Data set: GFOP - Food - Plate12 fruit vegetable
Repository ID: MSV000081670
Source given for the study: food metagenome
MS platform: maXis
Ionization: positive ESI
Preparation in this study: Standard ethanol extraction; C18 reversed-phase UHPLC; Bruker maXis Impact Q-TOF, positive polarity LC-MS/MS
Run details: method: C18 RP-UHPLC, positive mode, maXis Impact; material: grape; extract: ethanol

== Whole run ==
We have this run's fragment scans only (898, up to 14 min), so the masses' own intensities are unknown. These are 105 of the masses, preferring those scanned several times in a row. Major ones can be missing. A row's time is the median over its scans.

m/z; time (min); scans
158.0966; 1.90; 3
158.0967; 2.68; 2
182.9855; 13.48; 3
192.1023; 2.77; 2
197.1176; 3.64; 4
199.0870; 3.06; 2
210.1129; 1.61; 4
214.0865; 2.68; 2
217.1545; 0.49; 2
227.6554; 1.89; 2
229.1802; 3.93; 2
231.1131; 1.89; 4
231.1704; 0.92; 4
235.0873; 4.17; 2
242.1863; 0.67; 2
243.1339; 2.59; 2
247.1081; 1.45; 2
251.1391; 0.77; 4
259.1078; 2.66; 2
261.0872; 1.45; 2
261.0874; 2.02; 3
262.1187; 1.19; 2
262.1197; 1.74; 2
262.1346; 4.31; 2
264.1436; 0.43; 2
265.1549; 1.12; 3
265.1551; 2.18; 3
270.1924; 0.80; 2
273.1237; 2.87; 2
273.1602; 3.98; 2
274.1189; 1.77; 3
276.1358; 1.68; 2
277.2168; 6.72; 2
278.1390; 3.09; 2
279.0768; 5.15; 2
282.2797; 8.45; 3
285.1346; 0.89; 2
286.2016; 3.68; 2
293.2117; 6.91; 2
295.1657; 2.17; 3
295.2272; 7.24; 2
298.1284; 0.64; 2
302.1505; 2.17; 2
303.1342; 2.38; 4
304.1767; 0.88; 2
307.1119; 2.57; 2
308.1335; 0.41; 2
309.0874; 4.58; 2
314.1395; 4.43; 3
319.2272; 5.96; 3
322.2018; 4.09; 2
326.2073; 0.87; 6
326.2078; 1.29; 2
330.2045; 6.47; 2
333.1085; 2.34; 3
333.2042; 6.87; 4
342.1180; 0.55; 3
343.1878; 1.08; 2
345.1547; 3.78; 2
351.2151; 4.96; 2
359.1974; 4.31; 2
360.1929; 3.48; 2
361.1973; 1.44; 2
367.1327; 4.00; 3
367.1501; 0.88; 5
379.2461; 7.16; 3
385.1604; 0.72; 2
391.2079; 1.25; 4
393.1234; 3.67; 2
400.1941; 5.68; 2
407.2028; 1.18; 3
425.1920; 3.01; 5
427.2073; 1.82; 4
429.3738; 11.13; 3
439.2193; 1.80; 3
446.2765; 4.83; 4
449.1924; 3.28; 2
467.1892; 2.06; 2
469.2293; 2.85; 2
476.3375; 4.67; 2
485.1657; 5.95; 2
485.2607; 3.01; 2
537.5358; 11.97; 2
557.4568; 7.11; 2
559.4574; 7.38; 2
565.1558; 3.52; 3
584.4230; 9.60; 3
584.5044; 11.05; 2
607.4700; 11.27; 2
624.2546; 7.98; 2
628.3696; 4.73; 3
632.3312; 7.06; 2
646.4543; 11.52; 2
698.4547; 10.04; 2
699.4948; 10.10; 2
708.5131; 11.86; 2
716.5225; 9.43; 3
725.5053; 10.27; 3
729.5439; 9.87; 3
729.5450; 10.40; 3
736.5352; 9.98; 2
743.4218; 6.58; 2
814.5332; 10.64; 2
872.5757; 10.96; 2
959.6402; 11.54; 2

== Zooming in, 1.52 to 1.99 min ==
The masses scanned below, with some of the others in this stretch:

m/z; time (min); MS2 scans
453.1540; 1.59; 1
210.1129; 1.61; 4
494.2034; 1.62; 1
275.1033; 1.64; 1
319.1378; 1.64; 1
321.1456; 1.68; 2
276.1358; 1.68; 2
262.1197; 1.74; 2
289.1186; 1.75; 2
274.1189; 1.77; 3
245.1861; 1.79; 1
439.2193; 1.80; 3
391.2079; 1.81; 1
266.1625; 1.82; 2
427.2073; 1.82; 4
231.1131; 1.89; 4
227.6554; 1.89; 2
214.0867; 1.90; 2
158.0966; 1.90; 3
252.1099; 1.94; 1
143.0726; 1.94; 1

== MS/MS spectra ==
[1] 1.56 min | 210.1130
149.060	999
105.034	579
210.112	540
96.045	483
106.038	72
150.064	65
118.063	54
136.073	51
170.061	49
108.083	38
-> Composition C11H16NO3+; not identified further.
Structure candidates for C11H15NO3 [M+H]+, most likely first: N,N-bis(2-hydroxyethyl)benzamide, O=C(c1ccccc1)N(CCO)CCO (0.22) | something else (0.78)
Annotated peaks: 210.112 precursor | 149.060 C9H9O2+ loss of C2H7NO | 105.034 C7H5O+ loss of C4H11NO2 | 96.045 C5H6NO+ loss of C6H10O2

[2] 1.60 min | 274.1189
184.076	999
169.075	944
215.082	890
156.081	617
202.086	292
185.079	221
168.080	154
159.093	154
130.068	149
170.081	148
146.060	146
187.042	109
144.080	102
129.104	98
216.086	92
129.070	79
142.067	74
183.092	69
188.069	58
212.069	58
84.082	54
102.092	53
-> By mass alone: 156.081 C11H10N+, 144.080 C10H10N+, 129.070 C10H9+, 102.092 C5H12NO+.

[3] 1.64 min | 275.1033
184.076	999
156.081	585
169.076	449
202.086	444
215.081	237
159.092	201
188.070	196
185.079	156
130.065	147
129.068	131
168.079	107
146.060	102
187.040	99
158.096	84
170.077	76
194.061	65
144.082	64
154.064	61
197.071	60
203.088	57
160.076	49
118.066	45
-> Losses from the precursor: C5H7NO3 to 146.060. Candidate ion formulas, none certain: C14H15N2O4+ 0.74. If right, neutral C14H14N2O4, [M+H]+. Assuming C14H15N2O4+: assigned ions: 215.081 C12H11N2O2+, 202.086 C12H12NO2+, 197.071 C12H9N2O+, 194.061 C13H8NO+, 188.070 C11H10NO2+, 187.040 C11H7O3+, 184.076 C12H10NO+, 169.076 C11H9N2+, 160.076 C10H10NO+, 159.092 C10H11N2+, 158.096 C11H12N+, 156.081 C11H10N+, 146.060 C9H8NO+, 144.082 C10H10N+, 130.065 C9H8N+, 118.066 C8H8N+.

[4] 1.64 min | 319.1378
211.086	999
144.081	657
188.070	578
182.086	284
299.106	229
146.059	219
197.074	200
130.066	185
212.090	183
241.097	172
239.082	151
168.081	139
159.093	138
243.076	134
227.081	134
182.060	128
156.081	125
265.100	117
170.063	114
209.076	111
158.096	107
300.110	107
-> By mass alone: 130.066 C9H8N+. Possible markers: 130.066 (indole methylene).

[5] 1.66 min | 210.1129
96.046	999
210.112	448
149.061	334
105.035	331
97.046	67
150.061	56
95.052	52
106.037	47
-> Tentative composition C11H16NO3+. The call may need more than this one scan.
Structure candidates for C11H15NO3 [M+H]+, most likely first: N,N-bis(2-hydroxyethyl)benzamide, O=C(c1ccccc1)N(CCO)CCO (0.13) | something else (0.87)
Annotated peaks: 210.112 precursor | 149.061 C9H9O2+ loss of C2H7NO | 105.035 C7H5O+ loss of C4H11NO2 | 96.046 C5H6NO+ loss of C6H10O2

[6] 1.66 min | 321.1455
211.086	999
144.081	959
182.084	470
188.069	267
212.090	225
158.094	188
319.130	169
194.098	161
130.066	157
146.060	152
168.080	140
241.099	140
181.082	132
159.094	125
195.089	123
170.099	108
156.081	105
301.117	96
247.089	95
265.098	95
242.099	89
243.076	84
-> By mass alone: 156.081 C11H10N+, 144.081 C10H10N+, 130.066 C9H8N+. Possible markers: 130.066 (indole methylene).

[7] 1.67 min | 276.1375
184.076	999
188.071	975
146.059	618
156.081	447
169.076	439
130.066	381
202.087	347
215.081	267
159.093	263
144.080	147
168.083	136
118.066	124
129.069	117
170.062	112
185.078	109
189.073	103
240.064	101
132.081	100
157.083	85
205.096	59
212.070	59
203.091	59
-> By mass alone: 156.081 C11H10N+, 132.081 C9H10N+.

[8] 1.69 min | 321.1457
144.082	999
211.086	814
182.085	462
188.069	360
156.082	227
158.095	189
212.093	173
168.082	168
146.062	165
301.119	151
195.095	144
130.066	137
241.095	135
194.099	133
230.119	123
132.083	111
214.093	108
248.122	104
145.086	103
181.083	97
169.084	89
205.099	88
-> By mass alone: 156.082 C11H10N+.

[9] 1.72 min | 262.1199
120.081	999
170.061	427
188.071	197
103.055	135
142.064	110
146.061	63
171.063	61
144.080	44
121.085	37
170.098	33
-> Likely formula C13H15N3O3 ([M+H]+, ion C13H16N3O3+). Class: Carboxylic acids and derivatives.
Structure candidates for C13H15N3O3 [M+H]+, most likely first: Glycyl-tryptophan, NCC(=O)NC(Cc1c[nH]c2ccccc12)C(=O)O (0.49) | something else (0.51)
Annotated peaks: 188.071 C11H10NO2+ loss of C2H6N2O | 170.061 C11H8NO+ loss of C2H8N2O2 | 146.061 C9H8NO+ loss of C4H8N2O2 | 144.080 C10H10N+ loss of C3H6N2O3 | 120.081 C8H10N+ loss of C5H6N2O3 | 103.055 C8H7+ loss of C5H9N3O3

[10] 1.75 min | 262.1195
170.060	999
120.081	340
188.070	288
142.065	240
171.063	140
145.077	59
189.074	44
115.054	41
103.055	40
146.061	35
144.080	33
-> Likely formula C13H15N3O3 ([M+H]+, ion C13H16N3O3+). Class: Carboxylic acids and derivatives.
Structure candidates for C13H15N3O3 [M+H]+, most likely first: Glycyl-tryptophan, NCC(=O)NC(Cc1c[nH]c2ccccc12)C(=O)O (0.49) | something else (0.51)
Annotated peaks: 188.070 C11H10NO2+ loss of C2H6N2O | 170.060 C11H8NO+ loss of C2H8N2O2 | 145.077 C9H9N2+ loss of C4H7NO3 | 142.065 C10H8N+ loss of C3H8N2O3 | 120.081 C8H10N+ loss of C5H6N2O3 | 115.054 C9H7+ loss of C4H9N3O3

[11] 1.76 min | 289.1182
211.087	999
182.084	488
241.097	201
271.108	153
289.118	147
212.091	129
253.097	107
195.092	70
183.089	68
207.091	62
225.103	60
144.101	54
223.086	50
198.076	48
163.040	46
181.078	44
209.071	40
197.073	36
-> Likely formula C15H16N2O4 ([M+H]+, ion C15H17N2O4+).
Structure candidates for C15H16N2O4 [M+H]+, most likely first: OCC(O)C(O)C(O)c1nccc2c1[nH]c1ccccc12 (in silico) (0.15) | something else (0.85)
Annotated peaks: 289.118 precursor | 271.108 C15H15N2O3+ loss of H2O | 253.097 C15H13N2O2+ loss of 2 H2O | 241.097 C14H13N2O2+ loss of CH4O2 | 225.103 C14H13N2O+ loss of CH2O2 + H2O | 211.087 C13H11N2O+ loss of C2H6O3 | 209.071 C13H9N2O+ | 207.091 C14H11N2+ | 198.076 C9H12NO4+ loss of C6H5N | 195.092 C13H11N2+ loss of C2H6O4 | 182.084 C12H10N2+• | 163.040 C9H7O3+ loss of C6H10N2O

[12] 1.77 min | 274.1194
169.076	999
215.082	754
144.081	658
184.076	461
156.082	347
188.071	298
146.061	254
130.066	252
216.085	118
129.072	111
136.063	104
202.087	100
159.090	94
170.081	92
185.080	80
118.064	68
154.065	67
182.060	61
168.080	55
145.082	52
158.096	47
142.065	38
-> Candidate ion formulas, none certain: C14H16N3O3+ 0.88. If right, neutral C14H15N3O3, [M+H]+. Assuming C14H16N3O3+: peaks explained: 215.082 C12H11N2O2+, 202.087 C12H12NO2+, 188.071 C11H10NO2+, 184.076 C12H10NO+, 182.060 C12H8NO+, 169.076 C11H9N2+, 158.096 C11H12N+, 156.082 C11H10N+, 154.065 C11H8N+, 146.061 C9H8NO+, 144.081 C10H10N+, 130.066 C9H8N+. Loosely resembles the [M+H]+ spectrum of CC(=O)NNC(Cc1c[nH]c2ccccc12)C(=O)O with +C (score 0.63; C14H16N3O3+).

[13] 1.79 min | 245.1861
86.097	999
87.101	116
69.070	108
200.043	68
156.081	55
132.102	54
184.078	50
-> Likely formula C12H24N2O3 ([M+H]+, ion C12H25N2O3+).
Structure candidates for C12H24N2O3 [M+H]+, most likely first: Isoleucylisoleucine, CCC(C)C(N)C(=O)NC(C(=O)O)C(C)CC (0.06) | Leucylleucine, CC(C)CC(N)C(=O)NC(CC(C)C)C(=O)O (0.05) | H-Leu-Ile-OH, CCC(C)C(NC(=O)C(N)CC(C)C)C(=O)O (0.05) | H-Ile-Leu-OH, CCC(C)C(N)C(=O)NC(CC(C)C)C(=O)O (0.04) | something else (0.80)
Annotated peaks: 132.102 C6H14NO2+ loss of C6H11NO | 86.097 C5H12N+ loss of C7H13NO3 | 69.070 C5H9+ loss of C7H16N2O3

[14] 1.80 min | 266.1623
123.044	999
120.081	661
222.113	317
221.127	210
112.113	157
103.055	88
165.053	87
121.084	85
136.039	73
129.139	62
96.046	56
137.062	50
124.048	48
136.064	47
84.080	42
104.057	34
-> By mass alone: 129.139 C7H17N2+, 120.081 C8H10N+, 103.055 C8H7+. Possible markers: 120.081 (phenylalanine immonium).

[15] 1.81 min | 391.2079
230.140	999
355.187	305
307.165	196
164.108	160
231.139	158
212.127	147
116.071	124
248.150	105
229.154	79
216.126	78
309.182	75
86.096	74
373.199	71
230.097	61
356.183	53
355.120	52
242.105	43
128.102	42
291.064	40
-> Likely formula C17H30N2O8 ([M+H]+, ion C17H31N2O8+). Class: Carboxylic acids and derivatives.
Structure candidates for C17H30N2O8 [M+H]+, most likely first: CC(C)CC(NCC(=O)C(O)C(O)C(O)CO)C(=O)N1CCCC1C(=O)O (in silico) (0.17) | CCC(C)C(NCC(=O)C(O)C(O)C(O)CO)C(=O)N1CCCC1C(=O)O (in silico) (0.03) | something else (0.80)
Annotated peaks: 373.199 C17H29N2O7+ loss of H2O | 355.187 C17H27N2O6+ loss of 2 H2O | 309.182 C16H25N2O4+ | 307.165 C16H23N2O4+ | 248.150 C11H22NO5+ loss of C6H9NO3 | 231.139 C15H19O2+ | 230.140 C11H20NO4+ loss of C6H11NO4 | 229.154 C11H21N2O3+ loss of C6H10O5 | 164.108 C10H14NO+ | 116.071 C5H10NO2+ | 86.096 C5H12N+

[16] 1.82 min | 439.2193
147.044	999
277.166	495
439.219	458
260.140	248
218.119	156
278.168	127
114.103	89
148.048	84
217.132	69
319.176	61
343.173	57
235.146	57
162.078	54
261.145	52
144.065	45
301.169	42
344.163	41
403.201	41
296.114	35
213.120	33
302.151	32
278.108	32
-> Likely formula C20H30N4O7 ([M+H]+, ion C20H31N4O7+). Class: Cinnamic acids and derivatives.
Structure candidates for C20H30N4O7 [M+H]+, most likely first: N=C(NCCCCNC(=O)C=Cc1ccc(O)cc1)NC1OC(CO)C(O)C(O)C1O (in silico) (0.15) | something else (0.85)
Annotated peaks: 439.219 precursor | 319.176 C15H27O7+ loss of C5H4N4 | 277.166 C14H21N4O2+ loss of C6H10O5 | 260.140 C14H18N3O2+ loss of C6H13NO5 | 218.119 C13H16NO2+ | 147.044 C9H7O2+ | 144.065 C6H10NO3+ | 114.103 C5H12N3+

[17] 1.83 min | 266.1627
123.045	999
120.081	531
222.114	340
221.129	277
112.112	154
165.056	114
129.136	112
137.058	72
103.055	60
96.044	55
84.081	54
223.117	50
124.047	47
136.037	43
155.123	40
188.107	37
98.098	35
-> By mass alone: 120.081 C8H10N+, 112.112 C7H14N+, 84.081 C5H10N+. Possible markers: 120.081 (phenylalanine immonium).

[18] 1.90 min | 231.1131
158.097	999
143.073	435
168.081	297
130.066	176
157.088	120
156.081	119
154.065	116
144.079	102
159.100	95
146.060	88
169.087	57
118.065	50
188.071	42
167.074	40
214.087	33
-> Tetrahydroharman-3-carboxylic acid, C13H14N2O2, [M+H]+, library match (level 2). SMILES CC1NC(C(=O)O)Cc2c1[nH]c1ccccc21. Class: Alkaloids and derivatives > Harmala alkaloids.
Annotated peaks: 214.087 C13H12NO2+ loss of NH3 | 188.071 C11H10NO2+ loss of C2H5N | 168.081 C12H10N+ loss of CH5NO2 | 158.097 C11H12N+ loss of C2H3NO2 | 157.088 C11H11N+• | 156.081 C11H10N+ loss of C2H5NO2 | 154.065 C11H8N+ loss of C2H7NO2 | 146.060 C9H8NO+ loss of C4H7NO | 143.073 C10H9N+• | 130.066 C9H8N+ indolylmethyl (quinolinium) | 118.065 C8H8N+ loss of C5H7NO2

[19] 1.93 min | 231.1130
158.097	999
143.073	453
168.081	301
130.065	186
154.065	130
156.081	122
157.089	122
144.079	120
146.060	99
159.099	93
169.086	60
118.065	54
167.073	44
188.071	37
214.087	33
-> [M+H]+ of Tetrahydroharman-3-carboxylic acid (C13H14N2O2); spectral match. CC1NC(C(=O)O)Cc2c1[nH]c1ccccc21.
Annotated peaks: 214.087 C13H12NO2+ loss of NH3 | 188.071 C11H10NO2+ loss of C2H5N | 168.081 C12H10N+ loss of CH5NO2 | 158.097 C11H12N+ loss of C2H3NO2 | 157.089 C11H11N+• | 156.081 C11H10N+ loss of C2H5NO2 | 154.065 C11H8N+ loss of C2H7NO2 | 146.060 C9H8NO+ loss of C4H7NO | 143.073 C10H9N+• | 130.065 C9H8N+ indolylmethyl (quinolinium) | 118.065 C8H8N+ loss of C5H7NO2

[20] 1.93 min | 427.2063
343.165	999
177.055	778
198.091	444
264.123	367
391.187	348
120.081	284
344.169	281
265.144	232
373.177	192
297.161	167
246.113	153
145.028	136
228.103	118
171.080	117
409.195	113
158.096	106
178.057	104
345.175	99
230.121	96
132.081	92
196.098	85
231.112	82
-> Tentative composition C20H31N2O8+. This scan alone may not settle the call.
Structure candidates for C20H30N2O8 [M+H]+, most likely first: COc1cc(C=CC(=O)NCCCCNCC(=O)C(O)C(O)C(O)CO)ccc1O (in silico) (0.13) | something else (0.87)
Annotated peaks: 391.187 C20H27N2O6+ loss of 2 H2O | 373.177 C20H25N2O5+ loss of 3 H2O | 343.165 C19H23N2O4+ | 297.161 C18H21N2O2+ | 265.144 C15H21O4+ loss of C5H10N2O4 | 264.123 C14H18NO4+ loss of C6H13NO4 | 246.113 C14H16NO3+ loss of C6H15NO5 | 228.103 C14H14NO2+ | 198.091 C13H12NO+ | 177.055 C10H9O3+ | 171.080 C12H11O+ | 158.096 C11H12N+ | 145.028 C9H5O2+ | 132.081 C9H10N+ | 120.081 C8H10N+

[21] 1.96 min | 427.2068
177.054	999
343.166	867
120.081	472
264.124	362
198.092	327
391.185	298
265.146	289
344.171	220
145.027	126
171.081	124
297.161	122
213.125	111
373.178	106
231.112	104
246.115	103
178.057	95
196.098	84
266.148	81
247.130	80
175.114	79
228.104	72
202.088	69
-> Likely formula C20H30N2O8 ([M+H]+, ion C20H31N2O8+). This scan alone may not settle the call.
Structure candidates for C20H30N2O8 [M+H]+, most likely first: COc1cc(C=CC(=O)NCCCCNCC(=O)C(O)C(O)C(O)CO)ccc1O (in silico) (0.17) | something else (0.83)
Annotated peaks: 373.178 C20H25N2O5+ loss of 3 H2O | 343.166 C19H23N2O4+ | 297.161 C18H21N2O2+ | 265.146 C18H19NO+• | 264.124 C14H18NO4+ loss of C6H13NO4 | 247.130 C10H19N2O5+ loss of C10H12O3 | 202.088 C12H12NO2+ | 198.092 C13H12NO+ | 196.098 C10H14NO3+ | 171.081 C12H11O+ | 120.081 C8H10N+

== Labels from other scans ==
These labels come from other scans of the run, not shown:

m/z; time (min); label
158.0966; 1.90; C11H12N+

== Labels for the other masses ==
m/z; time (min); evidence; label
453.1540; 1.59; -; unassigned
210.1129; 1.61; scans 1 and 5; C11H16NO3+
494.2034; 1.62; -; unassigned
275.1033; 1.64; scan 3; unassigned
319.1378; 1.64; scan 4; unassigned
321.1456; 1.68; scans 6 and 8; unassigned
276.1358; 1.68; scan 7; unassigned
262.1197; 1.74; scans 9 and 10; probably C13H15N3O3 [M+H]+
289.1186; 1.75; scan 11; probably C15H16N2O4 [M+H]+
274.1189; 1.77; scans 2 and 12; unassigned
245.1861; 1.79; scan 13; probably C12H24N2O3 [M+H]+
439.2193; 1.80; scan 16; probably C20H30N4O7 [M+H]+
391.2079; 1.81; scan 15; probably C17H30N2O8 [M+H]+
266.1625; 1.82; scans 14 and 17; unassigned
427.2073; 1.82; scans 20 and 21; probably C20H30N2O8 [M+H]+
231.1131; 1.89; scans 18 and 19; putatively Tetrahydroharman-3-carboxylic acid, C13H14N2O2 [M+H]+
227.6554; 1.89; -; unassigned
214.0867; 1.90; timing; probably [M+H-NH3]+ of the molecule that gives 231.1131 (putatively Tetrahydroharman-3-carboxylic acid)
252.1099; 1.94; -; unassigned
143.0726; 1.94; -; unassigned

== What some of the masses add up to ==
- At 1.89 min, 2 masses probably come from one molecule, putatively Tetrahydroharman-3-carboxylic acid (C13H14N2O2): 231.1131 [M+H]+ and 214.0867 [M+H-NH3]+.